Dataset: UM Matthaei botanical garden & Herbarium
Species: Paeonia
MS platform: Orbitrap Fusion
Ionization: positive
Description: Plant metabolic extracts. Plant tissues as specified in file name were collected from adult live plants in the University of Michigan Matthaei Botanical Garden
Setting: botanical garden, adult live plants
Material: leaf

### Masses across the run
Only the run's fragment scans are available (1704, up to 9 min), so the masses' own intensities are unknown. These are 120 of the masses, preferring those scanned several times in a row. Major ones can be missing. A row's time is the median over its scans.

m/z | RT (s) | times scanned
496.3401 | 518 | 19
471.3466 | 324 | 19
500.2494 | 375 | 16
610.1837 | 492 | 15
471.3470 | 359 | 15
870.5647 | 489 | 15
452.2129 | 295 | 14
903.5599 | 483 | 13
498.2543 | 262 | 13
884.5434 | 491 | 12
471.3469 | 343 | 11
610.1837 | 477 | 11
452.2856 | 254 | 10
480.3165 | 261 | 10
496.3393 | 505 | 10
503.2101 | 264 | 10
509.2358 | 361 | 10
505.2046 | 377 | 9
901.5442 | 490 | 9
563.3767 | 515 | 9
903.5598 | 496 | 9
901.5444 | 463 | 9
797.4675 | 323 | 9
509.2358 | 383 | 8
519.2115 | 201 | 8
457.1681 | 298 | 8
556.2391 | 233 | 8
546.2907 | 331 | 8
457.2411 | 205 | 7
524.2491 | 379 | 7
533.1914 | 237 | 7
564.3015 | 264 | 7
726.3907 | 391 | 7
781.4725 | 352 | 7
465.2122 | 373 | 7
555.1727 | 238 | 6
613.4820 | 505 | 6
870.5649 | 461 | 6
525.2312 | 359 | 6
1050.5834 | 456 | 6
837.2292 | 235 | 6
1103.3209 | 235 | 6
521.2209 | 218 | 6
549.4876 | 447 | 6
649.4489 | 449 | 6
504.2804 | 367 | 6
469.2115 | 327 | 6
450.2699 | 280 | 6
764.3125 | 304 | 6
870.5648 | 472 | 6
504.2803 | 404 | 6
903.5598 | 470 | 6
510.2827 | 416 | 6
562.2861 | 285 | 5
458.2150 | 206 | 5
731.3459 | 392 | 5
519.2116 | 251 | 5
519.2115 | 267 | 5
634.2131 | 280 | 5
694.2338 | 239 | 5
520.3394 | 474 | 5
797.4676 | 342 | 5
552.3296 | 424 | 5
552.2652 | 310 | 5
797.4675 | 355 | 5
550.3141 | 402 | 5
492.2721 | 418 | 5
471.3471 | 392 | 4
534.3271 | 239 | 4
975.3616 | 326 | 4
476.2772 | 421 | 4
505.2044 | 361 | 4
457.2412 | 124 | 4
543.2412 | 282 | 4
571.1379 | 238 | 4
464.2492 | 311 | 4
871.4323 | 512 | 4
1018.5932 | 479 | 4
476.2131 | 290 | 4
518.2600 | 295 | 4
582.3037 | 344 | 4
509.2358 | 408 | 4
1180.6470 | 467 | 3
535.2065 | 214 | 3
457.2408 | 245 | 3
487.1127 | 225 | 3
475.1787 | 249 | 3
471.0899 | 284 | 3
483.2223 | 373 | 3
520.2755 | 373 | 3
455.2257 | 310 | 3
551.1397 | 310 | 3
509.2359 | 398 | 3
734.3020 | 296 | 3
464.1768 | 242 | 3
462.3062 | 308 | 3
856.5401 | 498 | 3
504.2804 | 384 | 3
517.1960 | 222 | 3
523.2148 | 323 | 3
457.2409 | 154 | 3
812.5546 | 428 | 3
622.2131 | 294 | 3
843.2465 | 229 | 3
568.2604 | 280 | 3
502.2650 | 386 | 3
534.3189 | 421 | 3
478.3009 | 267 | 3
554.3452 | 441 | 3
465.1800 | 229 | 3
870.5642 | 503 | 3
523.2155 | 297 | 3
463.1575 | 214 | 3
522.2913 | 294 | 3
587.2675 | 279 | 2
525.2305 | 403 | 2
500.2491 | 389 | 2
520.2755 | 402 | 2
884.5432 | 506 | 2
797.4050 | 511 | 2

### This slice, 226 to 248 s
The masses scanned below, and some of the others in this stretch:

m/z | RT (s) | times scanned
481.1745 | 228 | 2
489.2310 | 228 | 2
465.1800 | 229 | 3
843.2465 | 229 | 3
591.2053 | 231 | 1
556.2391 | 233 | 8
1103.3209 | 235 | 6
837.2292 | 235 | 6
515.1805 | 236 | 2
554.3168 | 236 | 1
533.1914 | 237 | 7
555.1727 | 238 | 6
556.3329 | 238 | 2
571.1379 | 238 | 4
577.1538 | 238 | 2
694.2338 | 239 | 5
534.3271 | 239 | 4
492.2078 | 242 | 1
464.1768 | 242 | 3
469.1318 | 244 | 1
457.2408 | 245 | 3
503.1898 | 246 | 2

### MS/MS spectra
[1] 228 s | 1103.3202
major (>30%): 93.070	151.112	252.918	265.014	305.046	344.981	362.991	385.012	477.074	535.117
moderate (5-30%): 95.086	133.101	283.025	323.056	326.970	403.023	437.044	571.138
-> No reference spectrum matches. No formula scored well. Fragments with one fitting formula: 151.112 C10H15O+, 133.101 C10H13+, 95.086 C7H11+, 93.070 C7H9+.

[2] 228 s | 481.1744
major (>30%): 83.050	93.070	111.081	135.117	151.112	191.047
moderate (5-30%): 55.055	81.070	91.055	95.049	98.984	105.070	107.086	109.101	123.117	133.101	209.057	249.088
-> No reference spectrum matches. No formula scored well. Fragments with one fitting formula: 151.112 C10H15O+, 135.117 C10H15+, 133.101 C10H13+, 123.117 C9H15+, 111.081 C7H11O+, 109.101 C8H13+, 107.086 C8H11+, 105.070 C8H9+, 95.049 C6H7O+, 93.070 C7H9+, 91.055 C7H7+, 83.050 C5H7O+, 81.070 C6H9+.

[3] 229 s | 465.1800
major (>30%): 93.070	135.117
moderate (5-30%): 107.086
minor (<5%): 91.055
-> [M+NH4]+ of C19H26O12; a weak lead is Gaultherin, COC(=O)c1ccccc1OC1OC(COC2OCC(O)C(O)C2O)C(O)C(O)C1O or something close to it. What was isolated is the M+1 isotope of that ion. Confidence 0.67.

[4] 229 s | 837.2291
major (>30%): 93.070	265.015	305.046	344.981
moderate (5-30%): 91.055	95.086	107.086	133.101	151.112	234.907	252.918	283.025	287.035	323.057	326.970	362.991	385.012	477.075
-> Ion formula C34H45O24+; adduct and structure open. This scan alone may not settle the call.

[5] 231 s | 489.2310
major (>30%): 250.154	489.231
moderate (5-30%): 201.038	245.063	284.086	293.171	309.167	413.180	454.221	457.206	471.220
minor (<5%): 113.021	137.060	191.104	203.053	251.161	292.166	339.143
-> Ion C21H38NaO11+, likely [M+Na]+ of C21H38O11; structure open. This scan alone may not settle the call. Confidence 0.78.
Peaks: 489.231 precursor; 471.220 C21H36NaO10+; 457.206 C20H34NaO10+; 339.143 C15H24NaO7+; 309.167 C15H26NaO5+; 245.063 C8H14NaO7+; 203.053 C6H12NaO6+; 201.038 C6H10NaO6+; 191.104 C10H16NaO2+; 137.060 C8H9O2+; 113.021 C3H6NaO3+

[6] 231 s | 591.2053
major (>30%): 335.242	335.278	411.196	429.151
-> Ion formula C27H36NaO13+; adduct and structure open. This scan alone may not settle the call.

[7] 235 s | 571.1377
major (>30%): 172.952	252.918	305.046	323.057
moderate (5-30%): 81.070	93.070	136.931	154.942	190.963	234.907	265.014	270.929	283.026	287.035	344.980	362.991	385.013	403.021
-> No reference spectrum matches. No formula scored well. Fragments with one fitting formula: 93.070 C7H9+, 81.070 C6H9+.

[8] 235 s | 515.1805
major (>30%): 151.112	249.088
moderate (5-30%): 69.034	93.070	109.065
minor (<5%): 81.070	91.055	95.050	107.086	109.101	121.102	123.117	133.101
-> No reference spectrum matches. Formula candidates: C20H37O11P2+ 0.36; C25H33NaO8P+ 0.33. Fragments with one fitting formula: 151.112 C10H15O+, 109.065 C7H9O+, 93.070 C7H9+.

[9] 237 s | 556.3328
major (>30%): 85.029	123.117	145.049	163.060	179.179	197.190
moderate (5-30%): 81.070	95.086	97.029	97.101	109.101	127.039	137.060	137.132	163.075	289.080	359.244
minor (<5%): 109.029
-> [M+NH4]+ of C25H46O12; a weak lead is CC(CCC1C(C)CC(OC2OC(CO)C(O)C(O)C2O)CC1(C)C)OC1OC(CO)C(O)C(O)C1O or something close to it. Confidence 0.51.
Peaks: 359.244 C19H35O6+; 197.190 C13H25O+; 179.179 C13H23+; 163.075 C10H11O2+; 163.060 C6H11O5+; 145.049 C6H9O4+; 137.132 C10H17+; 137.060 C8H9O2+; 127.039 C6H7O3+; 123.117 C9H15+; 109.101 C8H13+; 109.029 C6H5O2+; 97.101 C7H13+; 97.029 C5H5O2+; 95.086 C7H11+; 85.029 C4H5O2+; 81.070 C6H9+

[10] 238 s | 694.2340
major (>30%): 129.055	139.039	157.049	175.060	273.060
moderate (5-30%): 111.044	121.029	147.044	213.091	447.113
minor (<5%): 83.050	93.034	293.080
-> Ion C32H40NO16+, likely [M+NH4]+ of C32H36O16; structure open. Confidence 0.86. Class: Organooxygen compounds.
Peaks: 447.113 C18H23O13+; 273.060 C11H13O8+; 213.091 C14H13O2+; 175.060 C7H11O5+; 157.049 C7H9O4+; 147.044 C9H7O2+; 139.039 C7H7O3+; 129.055 C6H9O3+; 121.029 C7H5O2+; 111.044 C6H7O2+

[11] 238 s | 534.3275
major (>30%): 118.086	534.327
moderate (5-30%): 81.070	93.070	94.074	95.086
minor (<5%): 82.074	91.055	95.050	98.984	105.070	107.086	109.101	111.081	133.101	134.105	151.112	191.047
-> Ion formula C26H48NO10+; adduct and structure open. This scan alone may not settle the call. Confidence 0.92.
Peaks: 534.327 precursor; 95.086 C7H11+; 93.070 C7H9+; 81.070 C6H9+

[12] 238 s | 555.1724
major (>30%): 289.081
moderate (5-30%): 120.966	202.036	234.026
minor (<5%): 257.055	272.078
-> Best ion formula, uncertain: C25H31O14+. This scan alone may not settle the call. Some main peaks are unassigned, so the spectrum may be mixed.

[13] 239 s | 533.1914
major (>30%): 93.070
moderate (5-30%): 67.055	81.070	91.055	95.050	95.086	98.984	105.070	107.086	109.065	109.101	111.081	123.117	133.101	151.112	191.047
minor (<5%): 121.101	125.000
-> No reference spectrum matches. Formula candidates: C20H39O12P2+ 0.13. Fragments with one fitting formula: 151.112 C10H15O+, 133.101 C10H13+, 123.117 C9H15+, 111.081 C7H11O+, 109.101 C8H13+, 109.065 C7H9O+, 107.086 C8H11+, 105.070 C8H9+, 95.086 C7H11+, 95.050 C6H7O+, 93.070 C7H9+, 91.055 C7H7+, 81.070 C6H9+.

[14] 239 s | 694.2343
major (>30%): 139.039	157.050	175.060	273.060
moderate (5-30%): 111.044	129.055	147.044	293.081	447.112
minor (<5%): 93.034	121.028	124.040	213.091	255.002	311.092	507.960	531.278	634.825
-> Ion C32H40NO16+, likely [M+NH4]+ of C32H36O16; structure open. Confidence 0.86. Class: Organooxygen compounds.
Peaks: 293.081 C18H13O4+; 273.060 C11H13O8+; 213.091 C14H13O2+; 175.060 C7H11O5+; 157.050 C7H9O4+; 147.044 C9H7O2+; 139.039 C7H7O3+; 129.055 C6H9O3+; 121.028 C7H5O2+; 111.044 C6H7O2+

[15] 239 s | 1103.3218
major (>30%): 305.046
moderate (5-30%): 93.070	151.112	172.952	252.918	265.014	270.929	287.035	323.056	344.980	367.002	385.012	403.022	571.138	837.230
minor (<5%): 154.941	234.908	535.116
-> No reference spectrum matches. No formula scored well. Fragments with one fitting formula: 151.112 C10H15O+, 93.070 C7H9+.

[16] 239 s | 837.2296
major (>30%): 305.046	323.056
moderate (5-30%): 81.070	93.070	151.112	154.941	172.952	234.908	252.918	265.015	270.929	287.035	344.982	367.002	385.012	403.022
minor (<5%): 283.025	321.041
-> Ion formula C34H45O24+; adduct and structure open. This scan alone may not settle the call.

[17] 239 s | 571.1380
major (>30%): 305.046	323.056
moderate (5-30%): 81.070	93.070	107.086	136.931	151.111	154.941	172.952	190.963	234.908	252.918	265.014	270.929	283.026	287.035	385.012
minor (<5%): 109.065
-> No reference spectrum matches. No formula scored well. Fragments with one fitting formula: 151.111 C10H15O+, 107.086 C8H11+, 93.070 C7H9+, 81.070 C6H9+.

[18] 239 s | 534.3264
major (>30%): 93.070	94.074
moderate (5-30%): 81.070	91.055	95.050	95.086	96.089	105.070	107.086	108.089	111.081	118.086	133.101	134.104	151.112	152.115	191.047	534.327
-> Ion C26H48NO10+, likely [M+NH4]+ of C26H44O10; structure open. This scan alone may not settle the call. Confidence 0.80.
Peaks: 534.327 precursor; 151.112 C10H15O+; 133.101 C10H13+; 111.081 C7H11O+; 107.086 C8H11+; 105.070 C8H9+; 95.086 C7H11+; 95.050 C6H7O+; 93.070 C7H9+; 91.055 C7H7+; 81.070 C6H9+

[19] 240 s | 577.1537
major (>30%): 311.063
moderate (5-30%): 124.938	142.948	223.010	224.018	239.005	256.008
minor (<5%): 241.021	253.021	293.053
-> Ion formula C27H29O14+; adduct and structure open. This scan alone may not settle the call.

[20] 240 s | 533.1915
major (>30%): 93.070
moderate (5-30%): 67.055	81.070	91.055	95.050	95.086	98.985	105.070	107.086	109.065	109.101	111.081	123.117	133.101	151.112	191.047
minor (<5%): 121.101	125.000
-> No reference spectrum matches. No formula scored well. Fragments with one fitting formula: 151.112 C10H15O+, 133.101 C10H13+, 123.117 C9H15+, 111.081 C7H11O+, 109.101 C8H13+, 109.065 C7H9O+, 107.086 C8H11+, 105.070 C8H9+, 95.086 C7H11+, 95.050 C6H7O+, 93.070 C7H9+, 91.055 C7H7+, 81.070 C6H9+.

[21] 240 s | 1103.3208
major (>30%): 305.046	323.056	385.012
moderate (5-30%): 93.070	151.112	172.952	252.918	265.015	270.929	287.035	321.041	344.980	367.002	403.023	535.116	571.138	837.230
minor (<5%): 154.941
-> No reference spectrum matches. No formula scored well. Fragments with one fitting formula: 151.112 C10H15O+, 93.070 C7H9+.

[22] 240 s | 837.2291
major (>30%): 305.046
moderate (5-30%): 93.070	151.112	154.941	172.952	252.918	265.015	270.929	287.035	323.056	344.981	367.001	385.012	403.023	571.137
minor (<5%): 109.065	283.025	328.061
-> Ion formula C34H45O24+; adduct and structure open. This scan alone may not settle the call.

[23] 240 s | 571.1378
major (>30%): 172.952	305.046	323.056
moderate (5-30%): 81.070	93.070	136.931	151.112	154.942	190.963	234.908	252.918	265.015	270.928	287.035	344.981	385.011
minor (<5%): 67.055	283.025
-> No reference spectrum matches. No formula scored well. Fragments with one fitting formula: 151.112 C10H15O+, 93.070 C7H9+, 81.070 C6H9+.

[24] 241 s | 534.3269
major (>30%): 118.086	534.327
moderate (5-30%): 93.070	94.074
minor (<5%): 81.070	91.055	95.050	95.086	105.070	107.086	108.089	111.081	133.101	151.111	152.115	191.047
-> Ion formula C26H48NO10+; adduct and structure open. This scan alone may not settle the call. Confidence 0.92.
Peaks: 534.327 precursor; 95.086 C7H11+; 93.070 C7H9+

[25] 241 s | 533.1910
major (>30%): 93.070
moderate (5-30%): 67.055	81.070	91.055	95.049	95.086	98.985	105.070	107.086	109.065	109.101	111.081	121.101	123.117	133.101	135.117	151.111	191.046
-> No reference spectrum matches. No formula scored well. Fragments with one fitting formula: 135.117 C10H15+, 133.101 C10H13+, 123.117 C9H15+, 121.101 C9H13+, 111.081 C7H11O+, 109.101 C8H13+, 107.086 C8H11+, 105.070 C8H9+, 95.086 C7H11+, 95.049 C6H7O+, 93.070 C7H9+, 91.055 C7H7+, 81.070 C6H9+.

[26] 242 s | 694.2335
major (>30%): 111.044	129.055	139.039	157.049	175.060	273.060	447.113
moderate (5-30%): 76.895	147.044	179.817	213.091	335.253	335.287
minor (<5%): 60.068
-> Ion C32H40NO16+, likely [M+NH4]+ of C32H36O16; structure open. Confidence 0.85.
Peaks: 447.113 C18H23O13+; 273.060 C11H13O8+; 213.091 C14H13O2+; 175.060 C7H11O5+; 157.049 C7H9O4+; 147.044 C9H7O2+; 139.039 C7H7O3+; 129.055 C6H9O3+; 111.044 C6H7O2+

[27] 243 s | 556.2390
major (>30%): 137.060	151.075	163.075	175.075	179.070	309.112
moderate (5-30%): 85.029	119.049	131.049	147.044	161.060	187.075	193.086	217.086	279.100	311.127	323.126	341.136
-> [M+NH4]+ of C26H34O12; a weak lead is COc1cc(C(OC2OC(CO)C(O)C(O)C2O)C(CO)Oc2ccc(C=CCO)cc2OC)ccc1O or something close to it. Confidence 0.53.
Peaks: 217.086 C13H13O3+; 193.086 C11H13O3+; 187.075 C12H11O2+; 179.070 C10H11O3+; 175.075 C11H11O2+; 163.075 C10H11O2+; 161.060 C10H9O2+; 151.075 C9H11O2+; 147.044 C9H7O2+; 137.060 C8H9O2+; 131.049 C9H7O+; 119.049 C8H7O+; 85.029 C4H5O2+

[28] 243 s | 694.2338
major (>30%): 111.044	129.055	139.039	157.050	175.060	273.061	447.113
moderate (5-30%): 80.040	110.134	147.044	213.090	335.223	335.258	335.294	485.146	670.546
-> Ion C32H40NO16+, likely [M+NH4]+ of C32H36O16; structure open. Confidence 0.84.
Peaks: 447.113 C18H23O13+; 273.061 C11H13O8+; 175.060 C7H11O5+; 157.050 C7H9O4+; 147.044 C9H7O2+; 139.039 C7H7O3+; 129.055 C6H9O3+; 111.044 C6H7O2+

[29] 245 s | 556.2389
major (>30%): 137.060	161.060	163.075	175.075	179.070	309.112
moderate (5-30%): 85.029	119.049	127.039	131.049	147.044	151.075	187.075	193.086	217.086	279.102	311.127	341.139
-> [M+NH4]+ of C26H34O12; a weak lead is COc1cc(C(OC2OC(CO)C(O)C(O)C2O)C(CO)Oc2ccc(C=CCO)cc2OC)ccc1O or something close to it. Confidence 0.53.
Peaks: 279.102 C18H15O3+; 217.086 C13H13O3+; 193.086 C11H13O3+; 187.075 C12H11O2+; 179.070 C10H11O3+; 175.075 C11H11O2+; 163.075 C10H11O2+; 161.060 C10H9O2+; 151.075 C9H11O2+; 147.044 C9H7O2+; 137.060 C8H9O2+; 131.049 C9H7O+; 127.039 C6H7O3+; 119.049 C8H7O+; 85.029 C4H5O2+

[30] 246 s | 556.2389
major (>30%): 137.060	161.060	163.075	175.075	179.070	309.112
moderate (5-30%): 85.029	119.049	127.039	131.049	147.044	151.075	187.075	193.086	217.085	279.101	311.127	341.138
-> [M+NH4]+ of C26H34O12; a weak lead is COc1cc(C(OC2OC(CO)C(O)C(O)C2O)C(CO)Oc2ccc(C=CCO)cc2OC)ccc1O or something close to it. Confidence 0.53.
Peaks: 279.101 C18H15O3+; 217.085 C13H13O3+; 193.086 C11H13O3+; 187.075 C12H11O2+; 179.070 C10H11O3+; 175.075 C11H11O2+; 163.075 C10H11O2+; 161.060 C10H9O2+; 151.075 C9H11O2+; 147.044 C9H7O2+; 137.060 C8H9O2+; 131.049 C9H7O+; 127.039 C6H7O3+; 119.049 C8H7O+; 85.029 C4H5O2+

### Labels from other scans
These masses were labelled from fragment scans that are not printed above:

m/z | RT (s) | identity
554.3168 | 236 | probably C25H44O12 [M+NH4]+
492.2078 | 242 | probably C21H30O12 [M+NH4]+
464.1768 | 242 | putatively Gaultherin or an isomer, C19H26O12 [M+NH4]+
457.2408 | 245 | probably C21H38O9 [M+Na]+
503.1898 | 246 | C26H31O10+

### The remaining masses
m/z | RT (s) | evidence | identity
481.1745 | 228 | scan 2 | unknown
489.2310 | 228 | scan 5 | probably C21H38O11 [M+Na]+
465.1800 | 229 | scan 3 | perhaps an isotope peak of C19H30NO12+
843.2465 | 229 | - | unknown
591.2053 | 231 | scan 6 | probably C27H36NaO13+
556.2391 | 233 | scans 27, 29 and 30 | tentatively COc1cc(C(OC2OC(CO)C(O)C(O)C2O)C(CO)Oc2ccc(C=CCO)cc2OC)ccc1O or an isomer, C26H34O12 [M+NH4]+
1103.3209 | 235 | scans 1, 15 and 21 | unknown
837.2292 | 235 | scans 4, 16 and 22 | probably C34H45O24+
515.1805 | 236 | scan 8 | unknown
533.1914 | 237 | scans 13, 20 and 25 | unknown
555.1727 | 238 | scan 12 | tentatively C25H31O14+ (the spectrum may be mixed)
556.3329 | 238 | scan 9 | tentatively CC(CCC1C(C)CC(OC2OC(CO)C(O)C(O)C2O)CC1(C)C)OC1OC(CO)C(O)C(O)C1O or an isomer, C25H46O12 [M+NH4]+
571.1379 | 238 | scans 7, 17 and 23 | unknown
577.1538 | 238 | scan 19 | probably C27H29O14+
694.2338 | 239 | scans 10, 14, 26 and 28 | probably C32H36O16 [M+NH4]+
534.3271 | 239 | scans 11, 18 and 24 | probably C26H44O10 [M+NH4]+
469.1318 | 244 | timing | probably [M+Na]+ of the molecule that gives 464.1768 (putatively Gaultherin or an isomer)

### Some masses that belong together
- At 242 s, 2 masses probably come from one molecule, putatively Gaultherin or an isomer (C19H26O12): 464.1768 [M+NH4]+ and 469.1318 [M+Na]+.